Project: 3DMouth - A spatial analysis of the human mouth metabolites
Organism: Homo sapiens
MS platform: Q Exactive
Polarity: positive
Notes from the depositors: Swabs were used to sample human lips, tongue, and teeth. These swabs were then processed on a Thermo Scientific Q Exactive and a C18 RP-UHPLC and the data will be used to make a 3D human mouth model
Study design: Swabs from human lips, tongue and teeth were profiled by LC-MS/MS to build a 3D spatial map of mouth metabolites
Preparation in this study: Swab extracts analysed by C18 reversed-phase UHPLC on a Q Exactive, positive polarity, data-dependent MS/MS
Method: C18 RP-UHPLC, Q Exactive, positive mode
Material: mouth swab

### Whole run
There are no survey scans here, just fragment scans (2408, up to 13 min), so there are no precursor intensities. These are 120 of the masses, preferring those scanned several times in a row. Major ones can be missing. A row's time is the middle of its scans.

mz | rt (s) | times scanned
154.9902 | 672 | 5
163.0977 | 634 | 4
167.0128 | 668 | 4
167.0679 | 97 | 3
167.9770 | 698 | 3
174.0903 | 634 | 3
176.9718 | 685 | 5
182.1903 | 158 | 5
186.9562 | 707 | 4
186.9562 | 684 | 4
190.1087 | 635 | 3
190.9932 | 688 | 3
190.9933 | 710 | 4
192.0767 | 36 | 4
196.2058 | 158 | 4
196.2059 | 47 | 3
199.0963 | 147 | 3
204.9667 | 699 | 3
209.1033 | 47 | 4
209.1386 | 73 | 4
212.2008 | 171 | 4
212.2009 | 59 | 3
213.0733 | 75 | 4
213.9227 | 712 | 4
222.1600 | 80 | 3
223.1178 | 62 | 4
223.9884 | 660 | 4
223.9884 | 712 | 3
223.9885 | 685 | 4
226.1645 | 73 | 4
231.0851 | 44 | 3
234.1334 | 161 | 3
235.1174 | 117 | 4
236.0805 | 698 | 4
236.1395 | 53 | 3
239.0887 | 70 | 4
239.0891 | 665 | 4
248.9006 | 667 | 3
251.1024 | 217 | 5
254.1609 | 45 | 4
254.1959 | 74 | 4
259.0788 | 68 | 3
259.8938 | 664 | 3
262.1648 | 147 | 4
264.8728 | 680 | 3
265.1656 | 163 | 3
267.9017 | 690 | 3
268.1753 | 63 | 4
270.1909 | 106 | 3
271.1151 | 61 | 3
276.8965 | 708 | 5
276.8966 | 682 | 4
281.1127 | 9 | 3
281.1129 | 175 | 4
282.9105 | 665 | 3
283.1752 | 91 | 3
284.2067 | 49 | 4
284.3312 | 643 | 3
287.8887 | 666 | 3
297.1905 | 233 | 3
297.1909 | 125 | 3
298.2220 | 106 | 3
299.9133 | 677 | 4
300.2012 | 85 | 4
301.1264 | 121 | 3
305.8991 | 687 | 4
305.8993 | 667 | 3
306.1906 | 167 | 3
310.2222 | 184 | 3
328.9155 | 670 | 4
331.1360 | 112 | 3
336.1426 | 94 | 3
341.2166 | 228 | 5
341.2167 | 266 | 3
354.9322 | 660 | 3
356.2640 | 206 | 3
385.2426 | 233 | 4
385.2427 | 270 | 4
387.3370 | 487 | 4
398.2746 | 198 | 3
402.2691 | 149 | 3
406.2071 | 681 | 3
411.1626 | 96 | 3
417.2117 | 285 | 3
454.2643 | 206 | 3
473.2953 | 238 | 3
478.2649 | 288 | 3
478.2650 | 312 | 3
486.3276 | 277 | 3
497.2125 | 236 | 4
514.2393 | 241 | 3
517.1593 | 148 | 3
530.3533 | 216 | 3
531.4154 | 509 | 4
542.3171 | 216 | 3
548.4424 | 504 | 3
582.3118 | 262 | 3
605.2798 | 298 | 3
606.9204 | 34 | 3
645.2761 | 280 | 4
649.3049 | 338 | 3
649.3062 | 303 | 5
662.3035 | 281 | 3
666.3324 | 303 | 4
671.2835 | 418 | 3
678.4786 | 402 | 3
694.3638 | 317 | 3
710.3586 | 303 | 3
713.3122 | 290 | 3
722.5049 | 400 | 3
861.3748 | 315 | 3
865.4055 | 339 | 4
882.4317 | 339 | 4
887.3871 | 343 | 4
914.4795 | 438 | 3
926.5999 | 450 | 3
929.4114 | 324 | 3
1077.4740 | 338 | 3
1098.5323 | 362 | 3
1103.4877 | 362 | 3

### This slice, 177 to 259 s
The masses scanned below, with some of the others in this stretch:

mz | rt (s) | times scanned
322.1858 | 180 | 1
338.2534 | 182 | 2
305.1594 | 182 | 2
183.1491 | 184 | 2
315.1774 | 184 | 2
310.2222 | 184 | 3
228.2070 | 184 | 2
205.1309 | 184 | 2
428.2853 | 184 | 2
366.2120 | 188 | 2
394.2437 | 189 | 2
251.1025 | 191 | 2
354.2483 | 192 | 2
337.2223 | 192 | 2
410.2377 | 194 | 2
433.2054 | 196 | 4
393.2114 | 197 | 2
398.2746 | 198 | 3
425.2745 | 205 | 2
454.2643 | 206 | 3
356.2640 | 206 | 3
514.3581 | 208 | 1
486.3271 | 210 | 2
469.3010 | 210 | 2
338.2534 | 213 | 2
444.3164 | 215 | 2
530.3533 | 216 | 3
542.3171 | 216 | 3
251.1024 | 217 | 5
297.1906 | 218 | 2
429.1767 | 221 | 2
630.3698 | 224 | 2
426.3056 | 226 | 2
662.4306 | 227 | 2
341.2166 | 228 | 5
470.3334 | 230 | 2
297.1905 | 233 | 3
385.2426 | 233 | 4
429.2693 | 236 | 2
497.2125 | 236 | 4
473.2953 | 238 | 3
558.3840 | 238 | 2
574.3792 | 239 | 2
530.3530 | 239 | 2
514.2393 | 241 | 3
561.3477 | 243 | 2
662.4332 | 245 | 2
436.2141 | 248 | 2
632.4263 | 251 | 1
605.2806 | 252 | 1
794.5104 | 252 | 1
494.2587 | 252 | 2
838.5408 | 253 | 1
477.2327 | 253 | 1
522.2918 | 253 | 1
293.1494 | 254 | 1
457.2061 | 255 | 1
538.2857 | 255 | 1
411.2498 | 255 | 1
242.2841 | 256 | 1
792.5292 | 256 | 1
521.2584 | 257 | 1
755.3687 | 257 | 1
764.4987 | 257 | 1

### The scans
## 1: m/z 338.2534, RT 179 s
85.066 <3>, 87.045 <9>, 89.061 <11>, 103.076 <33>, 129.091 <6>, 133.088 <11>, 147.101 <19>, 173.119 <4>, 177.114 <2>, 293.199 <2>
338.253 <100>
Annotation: Ion formula probably C16H36NO6+.
Peaks: 85.066 C5H9O+ | 87.045 C4H7O2+ | 89.061 C4H9O2+ | 103.076 C5H11O2+ | 129.091 C7H13O2+ | 147.101 C7H15O3+ | 173.119 C9H17O3+ | 177.114 C8H17O4+ | 293.199 C14H29O6+ loss of C2H7N | 338.253 C16H36NO6+ (precursor)
Candidates for C16H32O6 [M+NH4]+, with the chance of each: 0.13 C=CCOCCOCCOCCOCCOCCOC(C)C | 0.09 C=CCOCCOCCOCCOCCOCCOCCC (in silico) | 0.78 not listed

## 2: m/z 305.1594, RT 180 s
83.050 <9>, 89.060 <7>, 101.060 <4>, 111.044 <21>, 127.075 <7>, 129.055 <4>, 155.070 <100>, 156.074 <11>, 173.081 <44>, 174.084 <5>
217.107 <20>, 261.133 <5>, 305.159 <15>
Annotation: C14H25O7+; most likely C14H24O7 as [M+H]+. No structure assigned.
Peaks: 83.050 C5H7O+ | 89.060 C4H9O2+ | 101.060 C5H9O2+ | 111.044 C6H7O2+ | 127.075 C7H11O2+ | 129.055 C6H9O3+ | 173.081 C8H13O4+ | 217.107 C10H17O5+ loss of C4H8O2 | 261.133 C12H21O6+ loss of C2H4O | 305.159 C14H25O7+ (precursor)
Candidates, with the chance of each: 0.37 1,4,7,10,13-pentaoxacyclononadecane-14,19-dione, O=C1CCCCC(=O)OCCOCCOCCOCCO1 as [M+H]+ | 0.08 bis[2-(2-hydroxyethoxy)ethyl] hexanedioate, O=C(CCCCC(=O)OCCOCCO)OCCOCCO as [M+H-H2O]+ | 0.55 not listed

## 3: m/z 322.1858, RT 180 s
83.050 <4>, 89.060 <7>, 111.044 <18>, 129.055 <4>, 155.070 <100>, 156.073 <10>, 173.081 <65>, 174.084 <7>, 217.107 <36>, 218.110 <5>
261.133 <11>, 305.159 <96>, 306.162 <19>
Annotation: Appears at about the same time as scan 2, and together they fit one molecule, C14H24O7, as [M+H]+ there and [M+NH4]+ here. [M+NH4]+ of C14H24O7; best candidate, uncertain: 1,4,7,10,13-pentaoxacyclononadecane-14,19-dione, O=C1CCCCC(=O)OCCOCCOCCOCCO1.
Peaks: 83.050 C5H7O+ | 89.060 C4H9O2+ | 111.044 C6H7O2+ | 129.055 C6H9O3+ | 173.081 C8H13O4+ | 217.107 C10H17O5+ | 261.133 C12H21O6+ loss of C2H7NO | 305.159 C14H25O7+ loss of NH3
Candidates for C14H24O7 [M+NH4]+, with the chance of each: 0.53 1,4,7,10,13-pentaoxacyclononadecane-14,19-dione, O=C1CCCCC(=O)OCCOCCOCCOCCO1 | 0.47 not listed

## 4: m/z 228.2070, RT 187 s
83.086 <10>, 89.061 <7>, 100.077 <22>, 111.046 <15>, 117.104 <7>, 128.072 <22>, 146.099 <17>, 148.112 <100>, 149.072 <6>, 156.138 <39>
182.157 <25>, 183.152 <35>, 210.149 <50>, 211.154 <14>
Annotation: Ion formula probably C12H26N3O+. This scan alone may not settle the call. Much of the strong signal is not assigned to this ion.

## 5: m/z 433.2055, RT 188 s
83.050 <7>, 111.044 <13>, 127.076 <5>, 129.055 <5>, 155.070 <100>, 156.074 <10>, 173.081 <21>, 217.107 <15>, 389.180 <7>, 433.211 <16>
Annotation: [M+H]+ of C20H32O10; best candidate, uncertain: 1,4,7,14,17,20-hexaoxacyclohexacosane-8,13,21,26-tetrone, O=C1CCCCC(=O)OCCOCCOC(=O)CCCCC(=O)OCCOCCO1.
Peaks: 83.050 C5H7O+ | 111.044 C6H7O2+ | 127.076 C7H11O2+ | 129.055 C6H9O3+ | 173.081 C8H13O4+ | 217.107 C10H17O5+ | 389.180 C18H29O9+ loss of C2H4O | 433.211 C20H33O10+ (precursor)
Candidates for C20H32O10 [M+H]+, with the chance of each: 0.67 1,4,7,14,17,20-hexaoxacyclohexacosane-8,13,21,26-tetrone, O=C1CCCCC(=O)OCCOCCOC(=O)CCCCC(=O)OCCOCCO1 | 0.33 not listed

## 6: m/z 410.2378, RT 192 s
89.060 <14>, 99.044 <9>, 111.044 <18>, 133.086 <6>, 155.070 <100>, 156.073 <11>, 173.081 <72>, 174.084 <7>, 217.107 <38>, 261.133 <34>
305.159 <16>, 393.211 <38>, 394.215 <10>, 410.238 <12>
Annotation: C18H36NO9+; most likely C18H32O9 as [M+NH4]+. No structure assigned.
Peaks: 89.060 C4H9O2+ | 99.044 C5H7O2+ | 111.044 C6H7O2+ | 173.081 C8H13O4+ | 217.107 C10H17O5+ | 261.133 C12H21O6+ | 305.159 C14H25O7+ | 393.211 C18H33O9+ loss of NH3 | 410.238 C18H36NO9+ (precursor)
Candidates for C18H32O9 [M+NH4]+, with the chance of each: 0.12 O=C1CCCCC(=O)OCCOCCOCCOCCOCCOCCO1 (in silico) | 0.88 not listed

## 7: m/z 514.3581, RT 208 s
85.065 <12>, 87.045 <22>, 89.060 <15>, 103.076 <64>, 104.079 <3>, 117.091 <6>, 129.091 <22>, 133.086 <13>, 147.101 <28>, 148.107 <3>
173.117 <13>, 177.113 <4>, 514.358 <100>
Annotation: Ion formula probably C24H52NO10+. Another ion of the same compound would help confirm this.
Peaks: 85.065 C5H9O+ | 87.045 C4H7O2+ | 89.060 C4H9O2+ | 103.076 C5H11O2+ | 117.091 C6H13O2+ | 129.091 C7H13O2+ | 147.101 C7H15O3+ | 173.117 C9H17O3+ | 177.113 C8H17O4+ | 514.358 C24H52NO10+ (precursor)

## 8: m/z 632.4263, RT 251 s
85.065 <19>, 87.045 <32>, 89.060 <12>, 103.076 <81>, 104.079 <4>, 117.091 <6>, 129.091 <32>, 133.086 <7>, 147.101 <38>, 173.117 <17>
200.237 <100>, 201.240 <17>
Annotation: Ion formula probably C29H62NO13+. This scan alone may not settle the call.
Peaks: 85.065 C5H9O+ | 87.045 C4H7O2+ | 89.060 C4H9O2+ | 103.076 C5H11O2+ | 117.091 C6H13O2+ | 129.091 C7H13O2+ | 147.101 C7H15O3+ | 173.117 C9H17O3+ | 200.237 C13H30N+

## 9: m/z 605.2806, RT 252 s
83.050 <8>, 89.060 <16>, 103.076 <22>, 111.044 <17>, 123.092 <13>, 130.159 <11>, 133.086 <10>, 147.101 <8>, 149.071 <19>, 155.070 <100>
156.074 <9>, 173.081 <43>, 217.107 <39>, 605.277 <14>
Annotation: Ion formula probably C28H45O14+. This scan alone may not settle the call.
Peaks: 83.050 C5H7O+ | 89.060 C4H9O2+ | 103.076 C5H11O2+ | 111.044 C6H7O2+ | 147.101 C7H15O3+ | 173.081 C8H13O4+ | 217.107 C10H17O5+ | 605.277 C28H45O14+ (precursor)

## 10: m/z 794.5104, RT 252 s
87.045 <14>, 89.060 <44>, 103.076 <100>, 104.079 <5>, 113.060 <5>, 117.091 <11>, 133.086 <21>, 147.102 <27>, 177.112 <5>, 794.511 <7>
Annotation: Ion formula probably C36H76NO17+.
Peaks: 87.045 C4H7O2+ | 89.060 C4H9O2+ | 103.076 C5H11O2+ | 113.060 C6H9O2+ | 117.091 C6H13O2+ | 147.102 C7H15O3+ | 177.112 C8H17O4+ | 794.511 C36H76NO17+ (precursor)
Candidates for C36H72O17 [M+NH4]+, with the chance of each: 0.39 C=CCOCCOCCOCCOCCOCCOCCOCCOCCOCCOCCOCCOCCOCCOCCOCCOCCOC | 0.06 C=COCCCOCCOCCOCCOCCOCCOCCOCCOCCOCCOCCOCCOCCOCCOCCOCCOC | 0.55 not listed

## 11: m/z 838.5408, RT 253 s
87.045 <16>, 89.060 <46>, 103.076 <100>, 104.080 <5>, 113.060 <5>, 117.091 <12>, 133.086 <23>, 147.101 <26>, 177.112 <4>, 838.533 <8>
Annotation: C38H80NO18+; most likely C38H76O18 as [M+NH4]+. No structure assigned.
Peaks: 87.045 C4H7O2+ | 89.060 C4H9O2+ | 103.076 C5H11O2+ | 113.060 C6H9O2+ | 117.091 C6H13O2+ | 147.101 C7H15O3+ | 177.112 C8H17O4+ | 838.533 C38H80NO18+ (precursor)
Candidates for C38H76O18 [M+NH4]+, with the chance of each: 0.32 C=CCOCCOCCOCCOCCOCCOCCOCCOCCOCCOCCOCCOCCOCCOCCOCCOCCOCCOC | 0.05 C=COCCCOCCOCCOCCOCCOCCOCCOCCOCCOCCOCCOCCOCCOCCOCCOCCOCCOC | 0.63 not listed

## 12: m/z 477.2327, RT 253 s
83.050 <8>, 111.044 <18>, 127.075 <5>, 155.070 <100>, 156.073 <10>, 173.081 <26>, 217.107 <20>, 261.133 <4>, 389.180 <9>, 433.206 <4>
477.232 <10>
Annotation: C22H37O11+; most likely C22H36O11 as [M+H]+. No structure assigned.
Peaks: 83.050 C5H7O+ | 111.044 C6H7O2+ | 127.075 C7H11O2+ | 173.081 C8H13O4+ | 217.107 C10H17O5+ | 261.133 C12H21O6+ | 389.180 C18H29O9+ loss of C4H8O2 | 433.206 C20H33O10+ loss of C2H4O | 477.232 C22H37O11+ (precursor)
Candidates for C22H36O11 [M+H]+, with the chance of each: 0.20 O=C1CCCCC(=O)OCCOCCOC(=O)CCCCC(=O)OCCOCCOCCO1 (in silico) | 0.80 not listed

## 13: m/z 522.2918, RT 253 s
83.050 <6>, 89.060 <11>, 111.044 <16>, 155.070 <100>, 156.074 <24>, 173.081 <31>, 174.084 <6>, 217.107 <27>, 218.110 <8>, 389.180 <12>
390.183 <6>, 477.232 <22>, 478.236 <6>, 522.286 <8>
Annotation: Mass differences fit C2H7N to 477.232. Low-mass fragments fit 89.060 C4H9O2+.

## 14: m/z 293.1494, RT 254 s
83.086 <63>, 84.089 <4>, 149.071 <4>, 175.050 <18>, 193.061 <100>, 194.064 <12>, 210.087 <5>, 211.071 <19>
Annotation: Low-mass fragments fit 83.086 C6H11+. Candidate ion formulas, none certain: C15H21N2O4+ 0.36.

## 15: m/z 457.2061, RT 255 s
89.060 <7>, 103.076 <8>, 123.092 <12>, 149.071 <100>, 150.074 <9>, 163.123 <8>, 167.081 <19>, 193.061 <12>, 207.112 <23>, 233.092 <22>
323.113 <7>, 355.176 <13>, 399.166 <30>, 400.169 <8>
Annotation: Low-mass fragments fit 89.060 C4H9O2+.

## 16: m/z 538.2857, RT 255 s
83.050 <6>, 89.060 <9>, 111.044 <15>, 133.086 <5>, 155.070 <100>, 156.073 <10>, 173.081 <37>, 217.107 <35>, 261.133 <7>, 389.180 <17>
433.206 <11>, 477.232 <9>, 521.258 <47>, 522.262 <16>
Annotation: C24H44NO12+; most likely C24H40O12 as [M+NH4]+. No structure assigned.
Peaks: 83.050 C5H7O+ | 89.060 C4H9O2+ | 111.044 C6H7O2+ | 173.081 C8H13O4+ | 217.107 C10H17O5+ | 261.133 C12H21O6+ | 389.180 C18H29O9+ | 433.206 C20H33O10+ | 477.232 C22H37O11+ loss of C2H7NO | 521.258 C24H41O12+ loss of NH3

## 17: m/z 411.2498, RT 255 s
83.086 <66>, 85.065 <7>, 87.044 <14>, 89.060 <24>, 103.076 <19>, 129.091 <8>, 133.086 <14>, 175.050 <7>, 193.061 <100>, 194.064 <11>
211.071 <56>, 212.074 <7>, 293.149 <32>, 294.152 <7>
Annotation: Candidate ion formulas, none certain: C21H35N2O6+ 0.68. Top candidate: [M+H]+ of C21H34N2O6. If C21H35N2O6+: fragment formulas: 293.149 C15H21N2O4+, 211.071 C9H11N2O4+, 193.061 C9H9N2O3+, 175.050 C9H7N2O2+, 129.091 C7H13O2+, 103.076 C5H11O2+, 87.044 C4H7O2+, 85.065 C5H9O+, 83.086 C6H11+.

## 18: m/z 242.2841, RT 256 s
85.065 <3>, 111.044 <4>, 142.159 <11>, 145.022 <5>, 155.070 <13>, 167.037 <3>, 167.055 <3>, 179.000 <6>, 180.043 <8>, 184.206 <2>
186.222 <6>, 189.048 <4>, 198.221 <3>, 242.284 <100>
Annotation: Ion formula probably C16H36N+.

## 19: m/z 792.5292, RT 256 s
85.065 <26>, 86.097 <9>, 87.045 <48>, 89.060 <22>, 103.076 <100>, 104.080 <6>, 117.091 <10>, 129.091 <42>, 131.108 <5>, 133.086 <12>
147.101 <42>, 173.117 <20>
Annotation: Low-mass fragments fit 89.060 C4H9O2+, 87.045 C4H7O2+, 86.097 C5H12N+. Possible markers: 89.060 (polyethylene glycol unit).

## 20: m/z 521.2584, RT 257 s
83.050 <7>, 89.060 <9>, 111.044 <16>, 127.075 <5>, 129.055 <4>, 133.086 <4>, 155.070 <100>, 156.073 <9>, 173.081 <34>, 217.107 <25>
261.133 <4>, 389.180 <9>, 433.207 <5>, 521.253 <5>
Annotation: Comes out with scan 16, and the two masses fit one molecule, C24H40O12, as [M+NH4]+ there and [M+H]+ here. So this ion is probably C24H41O12+.
Peaks: 83.050 C5H7O+ | 89.060 C4H9O2+ | 111.044 C6H7O2+ | 127.075 C7H11O2+ | 129.055 C6H9O3+ | 173.081 C8H13O4+ | 217.107 C10H17O5+ | 261.133 C12H21O6+ | 389.180 C18H29O9+ | 433.207 C20H33O10+ loss of C4H8O2

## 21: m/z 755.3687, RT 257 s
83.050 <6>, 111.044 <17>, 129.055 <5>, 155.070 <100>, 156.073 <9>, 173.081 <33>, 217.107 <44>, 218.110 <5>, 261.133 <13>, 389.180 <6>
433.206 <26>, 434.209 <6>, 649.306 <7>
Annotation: C34H59O18+; most likely C34H58O18 as [M+H]+. No structure assigned.
Peaks: 83.050 C5H7O+ | 111.044 C6H7O2+ | 129.055 C6H9O3+ | 173.081 C8H13O4+ | 217.107 C10H17O5+ | 261.133 C12H21O6+ | 433.206 C20H33O10+ | 649.306 C30H49O15+

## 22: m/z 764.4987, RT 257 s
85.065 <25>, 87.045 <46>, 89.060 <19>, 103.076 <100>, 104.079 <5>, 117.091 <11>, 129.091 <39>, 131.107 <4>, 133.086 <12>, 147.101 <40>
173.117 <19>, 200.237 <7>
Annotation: C35H74NO16+; most likely C35H70O16 as [M+NH4]+. No structure assigned.
Peaks: 85.065 C5H9O+ | 87.045 C4H7O2+ | 89.060 C4H9O2+ | 103.076 C5H11O2+ | 117.091 C6H13O2+ | 129.091 C7H13O2+ | 131.107 C7H15O2+ | 147.101 C7H15O3+ | 173.117 C9H17O3+ | 200.237 C13H30N+

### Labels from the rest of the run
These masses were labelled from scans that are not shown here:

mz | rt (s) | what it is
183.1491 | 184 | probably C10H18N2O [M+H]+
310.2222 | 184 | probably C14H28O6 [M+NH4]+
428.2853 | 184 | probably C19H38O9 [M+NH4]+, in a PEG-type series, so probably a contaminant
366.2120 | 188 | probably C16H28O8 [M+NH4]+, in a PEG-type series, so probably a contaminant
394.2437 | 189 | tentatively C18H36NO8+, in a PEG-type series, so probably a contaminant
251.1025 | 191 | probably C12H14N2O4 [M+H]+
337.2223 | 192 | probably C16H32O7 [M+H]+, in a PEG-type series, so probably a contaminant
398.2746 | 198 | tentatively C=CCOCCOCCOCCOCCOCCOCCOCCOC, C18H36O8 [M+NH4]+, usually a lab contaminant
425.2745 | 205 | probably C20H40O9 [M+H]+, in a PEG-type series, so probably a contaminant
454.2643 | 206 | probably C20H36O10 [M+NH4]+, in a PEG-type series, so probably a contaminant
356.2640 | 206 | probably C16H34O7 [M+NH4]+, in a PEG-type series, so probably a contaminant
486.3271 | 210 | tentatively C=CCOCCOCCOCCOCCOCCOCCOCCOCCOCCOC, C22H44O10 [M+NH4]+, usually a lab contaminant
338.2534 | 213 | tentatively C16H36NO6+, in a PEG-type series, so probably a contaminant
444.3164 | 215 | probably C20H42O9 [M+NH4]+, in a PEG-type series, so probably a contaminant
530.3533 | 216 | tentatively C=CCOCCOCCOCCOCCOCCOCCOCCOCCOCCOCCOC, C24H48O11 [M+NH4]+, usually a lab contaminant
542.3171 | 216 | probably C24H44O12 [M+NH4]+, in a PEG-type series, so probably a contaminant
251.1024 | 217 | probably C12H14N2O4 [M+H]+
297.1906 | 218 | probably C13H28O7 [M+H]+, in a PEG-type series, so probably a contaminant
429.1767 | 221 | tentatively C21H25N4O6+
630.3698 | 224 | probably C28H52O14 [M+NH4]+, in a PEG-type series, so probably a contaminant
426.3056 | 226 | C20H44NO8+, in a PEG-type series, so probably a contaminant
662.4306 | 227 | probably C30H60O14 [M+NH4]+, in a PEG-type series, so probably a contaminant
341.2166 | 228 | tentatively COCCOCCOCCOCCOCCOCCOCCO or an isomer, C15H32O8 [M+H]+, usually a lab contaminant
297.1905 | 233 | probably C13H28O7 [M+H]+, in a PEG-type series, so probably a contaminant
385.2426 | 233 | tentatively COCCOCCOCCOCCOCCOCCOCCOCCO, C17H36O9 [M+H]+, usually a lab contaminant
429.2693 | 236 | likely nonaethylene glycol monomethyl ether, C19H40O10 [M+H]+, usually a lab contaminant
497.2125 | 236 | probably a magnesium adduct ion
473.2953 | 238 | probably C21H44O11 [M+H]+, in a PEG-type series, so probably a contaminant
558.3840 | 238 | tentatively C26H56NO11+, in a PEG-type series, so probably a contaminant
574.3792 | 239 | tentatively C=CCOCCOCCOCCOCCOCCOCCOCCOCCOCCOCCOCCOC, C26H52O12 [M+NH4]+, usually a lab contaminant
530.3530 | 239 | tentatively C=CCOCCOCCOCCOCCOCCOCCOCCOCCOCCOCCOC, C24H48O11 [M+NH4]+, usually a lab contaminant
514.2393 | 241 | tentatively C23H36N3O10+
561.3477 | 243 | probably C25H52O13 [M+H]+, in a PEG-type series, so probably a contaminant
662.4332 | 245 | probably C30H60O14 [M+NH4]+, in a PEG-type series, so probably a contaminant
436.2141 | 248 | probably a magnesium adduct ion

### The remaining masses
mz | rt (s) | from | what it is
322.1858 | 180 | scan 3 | tentatively 1,4,7,10,13-pentaoxacyclononadecane-14,19-dione, C14H24O7 [M+NH4]+, usually a lab contaminant
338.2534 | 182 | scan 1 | tentatively C16H36NO6+, in a PEG-type series, so probably a contaminant
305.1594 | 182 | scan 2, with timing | probably [M+H]+ of the molecule that gives 322.1858 (C14H24O7), usually a lab contaminant
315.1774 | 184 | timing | probably [M+Na]+ of the molecule that gives 310.2222 (C14H28O6)
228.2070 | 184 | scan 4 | tentatively C12H26N3O+ (the spectrum may be mixed)
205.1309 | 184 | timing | probably [M+Na]+ of the molecule that gives 183.1491 (C10H18N2O)
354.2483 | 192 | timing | probably [M+NH4]+ of the molecule that gives 337.2223 (C16H32O7), in a PEG-type series, so probably a contaminant
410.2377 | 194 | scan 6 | probably C18H32O9 [M+NH4]+, in a PEG-type series, so probably a contaminant
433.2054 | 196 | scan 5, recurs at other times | tentatively 1,4,7,14,17,20-hexaoxacyclohexacosane-8,13,21,26-tetrone, C20H32O10 [M+H]+, usually a lab contaminant (perhaps background, or a peak's tail)
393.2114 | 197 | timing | probably [M+H]+ of the molecule that gives 410.2377 (C18H32O9), in a PEG-type series, so probably a contaminant
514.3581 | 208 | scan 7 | tentatively C24H52NO10+, in a PEG-type series, so probably a contaminant
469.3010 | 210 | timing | probably [M+H]+ of the molecule that gives 486.3271 (tentatively C=CCOCCOCCOCCOCCOCCOCCOCCOCCOCCOC), usually a lab contaminant
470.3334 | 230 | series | likely an ethoxylated polymer, in a series 44.026 Da apart in neutral mass
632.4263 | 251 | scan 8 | tentatively C29H62NO13+, in a PEG-type series, so probably a contaminant
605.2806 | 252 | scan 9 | tentatively C28H45O14+
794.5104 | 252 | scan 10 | tentatively C36H76NO17+, in a PEG-type series, so probably a contaminant
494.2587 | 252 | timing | probably [M+NH4]+ of the molecule that gives 477.2327 (C22H36O11), in a PEG-type series, so probably a contaminant
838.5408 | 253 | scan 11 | probably C38H76O18 [M+NH4]+, in a PEG-type series, so probably a contaminant
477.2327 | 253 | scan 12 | probably C22H36O11 [M+H]+, in a PEG-type series, so probably a contaminant
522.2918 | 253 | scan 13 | not assigned
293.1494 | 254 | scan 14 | not assigned
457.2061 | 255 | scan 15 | not assigned
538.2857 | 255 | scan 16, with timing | probably [M+NH4]+ of the molecule that gives 521.2584 (C24H40O12), in a PEG-type series, so probably a contaminant
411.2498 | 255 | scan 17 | not assigned
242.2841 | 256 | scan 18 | tentatively C16H36N+
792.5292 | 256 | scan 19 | not assigned
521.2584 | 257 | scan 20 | probably C24H40O12 [M+H]+, in a PEG-type series, so probably a contaminant
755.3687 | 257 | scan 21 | probably C34H58O18 [M+H]+
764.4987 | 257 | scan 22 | probably C35H70O16 [M+NH4]+, in a PEG-type series, so probably a contaminant

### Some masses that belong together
- At 180 s, 2 masses probably come from one molecule, tentatively 1,4,7,10,13-pentaoxacyclononadecane-14,19-dione (C14H24O7), usually a lab contaminant: 322.1858 [M+NH4]+ and 305.1594 [M+H]+.
- At 184 s, 2 masses probably come from one molecule, C10H18N2O: 183.1491 [M+H]+ and 205.1309 [M+Na]+.
- At 184 s, 2 masses probably come from one molecule, C14H28O6: 310.2222 [M+NH4]+ and 315.1774 [M+Na]+.
- At 192 s, 2 masses probably come from one molecule, C16H32O7, in a PEG-type series, so probably a contaminant: 337.2223 [M+H]+ and 354.2483 [M+NH4]+.
- At 194 s, 2 masses probably come from one molecule, C18H32O9, in a PEG-type series, so probably a contaminant: 410.2377 [M+NH4]+ and 393.2114 [M+H]+.
- At 210 s, 2 masses probably come from one molecule, tentatively C=CCOCCOCCOCCOCCOCCOCCOCCOCCOCCOC (C22H44O10), usually a lab contaminant: 486.3271 [M+NH4]+ and 469.3010 [M+H]+.
- At 253 s, 2 masses probably come from one molecule, C22H36O11, in a PEG-type series, so probably a contaminant: 477.2327 [M+H]+ and 494.2587 [M+NH4]+.
- At 257 s, 2 masses probably come from one molecule, C24H40O12, in a PEG-type series, so probably a contaminant: 521.2584 [M+H]+ and 538.2857 [M+NH4]+.